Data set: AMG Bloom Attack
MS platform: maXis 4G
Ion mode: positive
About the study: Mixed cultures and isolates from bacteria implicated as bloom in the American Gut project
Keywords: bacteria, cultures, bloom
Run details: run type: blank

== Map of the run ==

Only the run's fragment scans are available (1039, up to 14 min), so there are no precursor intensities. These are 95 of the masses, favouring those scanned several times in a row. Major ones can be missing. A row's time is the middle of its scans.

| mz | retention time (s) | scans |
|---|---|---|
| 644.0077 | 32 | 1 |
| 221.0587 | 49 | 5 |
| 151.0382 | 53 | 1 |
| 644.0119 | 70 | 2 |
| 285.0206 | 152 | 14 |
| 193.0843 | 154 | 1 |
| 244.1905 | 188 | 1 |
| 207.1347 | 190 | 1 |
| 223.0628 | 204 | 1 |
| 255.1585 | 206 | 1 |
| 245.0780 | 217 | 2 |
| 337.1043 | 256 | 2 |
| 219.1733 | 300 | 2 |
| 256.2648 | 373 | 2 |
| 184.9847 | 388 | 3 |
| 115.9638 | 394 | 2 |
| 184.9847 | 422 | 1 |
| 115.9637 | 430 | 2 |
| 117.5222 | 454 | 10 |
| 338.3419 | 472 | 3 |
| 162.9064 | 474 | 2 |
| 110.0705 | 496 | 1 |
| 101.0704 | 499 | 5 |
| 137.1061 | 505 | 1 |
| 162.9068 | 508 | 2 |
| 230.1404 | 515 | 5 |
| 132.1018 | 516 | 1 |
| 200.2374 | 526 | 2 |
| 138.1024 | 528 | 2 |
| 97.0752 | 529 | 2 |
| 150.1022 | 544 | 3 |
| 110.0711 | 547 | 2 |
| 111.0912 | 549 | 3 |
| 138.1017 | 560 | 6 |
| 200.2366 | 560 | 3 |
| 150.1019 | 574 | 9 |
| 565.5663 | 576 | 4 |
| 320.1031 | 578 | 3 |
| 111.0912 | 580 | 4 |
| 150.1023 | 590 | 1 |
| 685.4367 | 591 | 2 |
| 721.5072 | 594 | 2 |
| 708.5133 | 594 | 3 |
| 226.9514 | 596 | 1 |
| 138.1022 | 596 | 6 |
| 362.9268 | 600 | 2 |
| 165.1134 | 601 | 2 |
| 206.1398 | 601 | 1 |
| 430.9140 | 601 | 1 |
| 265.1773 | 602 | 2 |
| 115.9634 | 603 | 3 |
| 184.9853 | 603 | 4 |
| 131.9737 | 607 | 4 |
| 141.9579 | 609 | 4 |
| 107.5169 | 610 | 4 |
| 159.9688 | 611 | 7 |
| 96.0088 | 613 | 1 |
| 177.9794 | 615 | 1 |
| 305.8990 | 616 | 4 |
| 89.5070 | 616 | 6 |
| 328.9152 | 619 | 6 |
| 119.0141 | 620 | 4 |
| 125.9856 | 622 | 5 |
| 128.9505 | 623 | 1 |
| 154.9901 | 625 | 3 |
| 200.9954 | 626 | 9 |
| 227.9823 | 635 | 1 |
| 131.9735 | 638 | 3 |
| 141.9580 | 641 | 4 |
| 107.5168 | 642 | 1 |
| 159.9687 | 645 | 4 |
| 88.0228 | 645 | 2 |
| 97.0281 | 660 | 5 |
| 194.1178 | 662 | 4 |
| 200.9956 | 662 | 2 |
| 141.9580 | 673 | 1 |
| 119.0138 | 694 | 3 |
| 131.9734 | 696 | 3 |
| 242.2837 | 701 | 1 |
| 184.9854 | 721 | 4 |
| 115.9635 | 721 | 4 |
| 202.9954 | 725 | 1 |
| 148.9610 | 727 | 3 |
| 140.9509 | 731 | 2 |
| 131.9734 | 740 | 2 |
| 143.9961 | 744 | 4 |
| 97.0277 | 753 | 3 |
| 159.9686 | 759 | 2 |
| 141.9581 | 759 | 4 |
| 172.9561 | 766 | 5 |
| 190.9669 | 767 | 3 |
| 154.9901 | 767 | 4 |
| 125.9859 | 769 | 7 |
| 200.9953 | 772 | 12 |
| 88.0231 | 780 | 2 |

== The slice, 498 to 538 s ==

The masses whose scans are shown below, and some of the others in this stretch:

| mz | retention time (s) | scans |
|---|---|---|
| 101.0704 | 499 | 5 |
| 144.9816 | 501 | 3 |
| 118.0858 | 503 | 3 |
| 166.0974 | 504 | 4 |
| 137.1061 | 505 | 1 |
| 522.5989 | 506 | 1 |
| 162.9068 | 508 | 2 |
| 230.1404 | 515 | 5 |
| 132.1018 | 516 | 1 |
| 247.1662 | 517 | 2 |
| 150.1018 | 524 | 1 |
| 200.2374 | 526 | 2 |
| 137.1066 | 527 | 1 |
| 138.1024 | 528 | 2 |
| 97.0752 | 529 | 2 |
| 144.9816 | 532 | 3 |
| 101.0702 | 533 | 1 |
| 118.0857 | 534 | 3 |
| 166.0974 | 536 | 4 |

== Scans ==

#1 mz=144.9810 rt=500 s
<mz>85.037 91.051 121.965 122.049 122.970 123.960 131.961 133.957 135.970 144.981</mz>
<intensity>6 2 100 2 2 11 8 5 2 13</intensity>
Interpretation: Reads as inorganic or metal-containing ion. Estimated probability 0.80.

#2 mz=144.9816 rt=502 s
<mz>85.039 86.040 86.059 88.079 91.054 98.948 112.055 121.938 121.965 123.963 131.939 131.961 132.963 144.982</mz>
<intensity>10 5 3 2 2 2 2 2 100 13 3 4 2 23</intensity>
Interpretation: Reads as inorganic or metal-containing ion. Estimated probability 0.80.

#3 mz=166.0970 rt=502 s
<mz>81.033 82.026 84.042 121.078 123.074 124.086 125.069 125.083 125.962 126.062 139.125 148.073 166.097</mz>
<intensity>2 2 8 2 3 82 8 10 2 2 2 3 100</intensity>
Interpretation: Likely formula C8H11N3O ([M+H]+, ion C8H12N3O+). This scan alone may not settle the call. Estimated probability 0.82.
Possible structures for C8H11N3O [M+H]+ (probability): CC(=O)Nc1cnc(C)nc1C (in silico) (0.06); N-(2,5-dimethylpyrimidin-4-yl)acetamide, CC(=O)Nc1nc(C)ncc1C (in silico) (0.05); N-(4,6-dimethylpyrimidin-2-yl)acetamide, CC(=O)Nc1nc(C)cc(C)n1 (0.05); 1-(4,6-dimethyl-1,3,5-triazin-2-yl)propan-2-one, CC(=O)Cc1nc(C)nc(C)n1 (0.05); other (0.79)
Assigned peaks: 124.086 = C6H10N3+ (C2H2O lost); 166.097 = precursor

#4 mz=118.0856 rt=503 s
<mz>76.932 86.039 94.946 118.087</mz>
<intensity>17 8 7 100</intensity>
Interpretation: Ion formula C5H12NO2+; adduct and structure open. This scan alone may not settle the call.

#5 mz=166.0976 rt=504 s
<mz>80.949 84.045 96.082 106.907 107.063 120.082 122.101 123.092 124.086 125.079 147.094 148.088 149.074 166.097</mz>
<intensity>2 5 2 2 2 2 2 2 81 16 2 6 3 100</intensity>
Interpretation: Likely formula C8H11N3O ([M+H]+, ion C8H12N3O+). Estimated probability 0.82.
Possible structures for C8H11N3O [M+H]+ (probability): N-(2,4-diaminophenyl)acetamide, CC(=O)Nc1ccc(N)cc1N (0.06); CC(=O)Nc1ccc(C)c(N)n1 (in silico) (0.05); CC(=O)Nc1nc(N)ccc1C (in silico) (0.04); CC(=O)Nc1cc(C)cc(N)n1 (in silico) (0.04); other (0.81)
Assigned peaks: 84.045 = C4H6NO+ (C4H6N2 lost); 124.086 = C6H10N3+ (C2H2O lost); 148.088 = C8H10N3+ (H2O lost); 166.097 = precursor

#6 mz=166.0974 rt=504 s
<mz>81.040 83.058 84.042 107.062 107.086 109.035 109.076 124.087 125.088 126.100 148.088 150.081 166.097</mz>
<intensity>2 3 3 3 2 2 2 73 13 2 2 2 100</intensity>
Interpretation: Likely formula C8H11N3O ([M+H]+, ion C8H12N3O+). This scan alone may not settle the call. Estimated probability 0.89.
Possible structures for C8H11N3O [M+H]+ (probability): N-(4,6-dimethylpyrimidin-2-yl)acetamide, CC(=O)Nc1nc(C)cc(C)n1 (0.17); other (0.83)
Assigned peaks: 107.062 = C6H7N2+ (C2H5NO lost); 124.087 = C6H10N3+ (C2H2O lost); 166.097 = precursor

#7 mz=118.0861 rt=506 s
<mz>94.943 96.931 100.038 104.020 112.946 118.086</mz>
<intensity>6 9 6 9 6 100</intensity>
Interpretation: Ion formula probably C5H12NO2+.

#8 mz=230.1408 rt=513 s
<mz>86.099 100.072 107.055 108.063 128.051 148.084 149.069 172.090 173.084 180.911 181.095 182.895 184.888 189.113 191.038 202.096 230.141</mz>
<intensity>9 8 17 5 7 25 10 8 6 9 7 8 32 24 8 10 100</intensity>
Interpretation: Ion formula probably C12H16N5+. Another ion of the same compound would help confirm this.

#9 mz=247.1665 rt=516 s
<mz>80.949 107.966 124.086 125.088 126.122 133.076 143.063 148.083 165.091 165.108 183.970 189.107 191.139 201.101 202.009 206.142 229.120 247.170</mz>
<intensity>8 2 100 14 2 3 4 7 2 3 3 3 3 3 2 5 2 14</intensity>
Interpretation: Ion formula probably C12H19N6+. This scan alone may not settle the call. Estimated probability 0.86.
Assigned peaks: 124.086 = C6H10N3+

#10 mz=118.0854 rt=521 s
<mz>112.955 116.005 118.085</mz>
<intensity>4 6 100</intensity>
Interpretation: Ion formula C5H12NO2+; adduct and structure open. This scan alone may not settle the call.

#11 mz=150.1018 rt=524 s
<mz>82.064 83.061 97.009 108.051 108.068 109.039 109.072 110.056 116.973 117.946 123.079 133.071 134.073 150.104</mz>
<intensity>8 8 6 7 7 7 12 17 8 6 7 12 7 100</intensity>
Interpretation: Ion formula probably C8H12N3+. This scan alone may not settle the call.

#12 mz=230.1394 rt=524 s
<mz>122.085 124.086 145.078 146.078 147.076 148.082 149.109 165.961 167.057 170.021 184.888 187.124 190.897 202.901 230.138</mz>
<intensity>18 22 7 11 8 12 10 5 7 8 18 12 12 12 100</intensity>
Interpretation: Ion formula probably C12H16N5+. Another ion of the same compound would help confirm this.

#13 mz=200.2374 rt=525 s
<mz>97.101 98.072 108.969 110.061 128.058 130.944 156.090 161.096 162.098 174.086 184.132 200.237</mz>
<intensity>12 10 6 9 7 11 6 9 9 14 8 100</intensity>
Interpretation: Ion formula probably C13H30N+. This scan alone may not settle the call.

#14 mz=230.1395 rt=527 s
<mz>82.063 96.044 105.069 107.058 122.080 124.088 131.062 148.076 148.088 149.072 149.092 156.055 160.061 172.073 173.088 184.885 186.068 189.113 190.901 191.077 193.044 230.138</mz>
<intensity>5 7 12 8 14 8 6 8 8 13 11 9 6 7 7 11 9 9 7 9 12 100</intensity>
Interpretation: Ion formula probably C12H16N5+. Another ion of the same compound would help confirm this.

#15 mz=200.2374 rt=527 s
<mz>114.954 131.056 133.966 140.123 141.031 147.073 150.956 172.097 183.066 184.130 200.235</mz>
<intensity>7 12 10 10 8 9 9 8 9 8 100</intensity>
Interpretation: Ion formula probably C13H30N+.

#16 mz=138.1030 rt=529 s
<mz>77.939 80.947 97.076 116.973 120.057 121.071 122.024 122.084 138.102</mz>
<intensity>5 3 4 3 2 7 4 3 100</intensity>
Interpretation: Ion formula C7H12N3+; adduct and structure open. This scan alone may not settle the call.

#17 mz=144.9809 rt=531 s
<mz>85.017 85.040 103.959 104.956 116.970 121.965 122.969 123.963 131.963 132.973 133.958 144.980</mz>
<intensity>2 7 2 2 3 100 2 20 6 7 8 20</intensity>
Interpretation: Reads as inorganic or metal-containing ion. Estimated probability 0.80.

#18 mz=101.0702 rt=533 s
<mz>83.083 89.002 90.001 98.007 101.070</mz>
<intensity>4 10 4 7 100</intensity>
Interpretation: Ion formula probably C4H9N2O+. This scan alone may not settle the call.

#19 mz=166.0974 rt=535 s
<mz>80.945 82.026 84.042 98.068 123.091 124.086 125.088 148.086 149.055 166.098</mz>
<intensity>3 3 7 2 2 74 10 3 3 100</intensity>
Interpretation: Likely formula C8H11N3O ([M+H]+, ion C8H12N3O+). Estimated probability 0.87.
Possible structures for C8H11N3O [M+H]+ (probability): CC(=O)Nc1ccc(C)c(N)n1 (in silico) (0.08); CC(=O)Nc1cc(C)cc(N)n1 (in silico) (0.04); CC(=O)Nc1nc(N)ccc1C (in silico) (0.03); other (0.85)
Assigned peaks: 124.086 = C6H10N3+ (C2H2O lost); 148.086 = C8H10N3+ (H2O lost); 166.098 = precursor

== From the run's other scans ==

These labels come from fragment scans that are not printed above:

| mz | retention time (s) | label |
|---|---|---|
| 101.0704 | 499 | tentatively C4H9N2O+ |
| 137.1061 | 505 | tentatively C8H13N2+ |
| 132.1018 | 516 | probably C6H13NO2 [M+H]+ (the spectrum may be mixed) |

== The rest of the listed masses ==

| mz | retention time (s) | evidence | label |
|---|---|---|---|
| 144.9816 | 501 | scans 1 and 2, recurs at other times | probably an inorganic or metal-containing ion (perhaps background, or a peak's tail) |
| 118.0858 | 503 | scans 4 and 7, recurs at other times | probably C5H12NO2+ (perhaps background, or a peak's tail) |
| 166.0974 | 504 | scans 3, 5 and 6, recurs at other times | probably C8H11N3O [M+H]+ (perhaps background, or a peak's tail) |
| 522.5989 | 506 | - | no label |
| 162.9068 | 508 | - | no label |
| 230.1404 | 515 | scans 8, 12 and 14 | tentatively C12H16N5+ |
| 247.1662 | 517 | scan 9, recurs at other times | tentatively C12H19N6+ (perhaps background, or a peak's tail) |
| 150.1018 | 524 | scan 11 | tentatively C8H12N3+ |
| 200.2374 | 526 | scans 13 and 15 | tentatively C13H30N+ |
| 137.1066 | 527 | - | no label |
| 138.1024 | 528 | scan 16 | probably C7H12N3+ |
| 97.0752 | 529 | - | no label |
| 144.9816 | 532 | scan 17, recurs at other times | probably an inorganic or metal-containing ion (perhaps background, or a peak's tail) |
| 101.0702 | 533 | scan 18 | tentatively C4H9N2O+ |
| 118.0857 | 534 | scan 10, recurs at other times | probably C5H12NO2+ (perhaps background, or a peak's tail) |
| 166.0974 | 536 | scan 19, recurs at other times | probably C8H11N3O [M+H]+ (perhaps background, or a peak's tail) |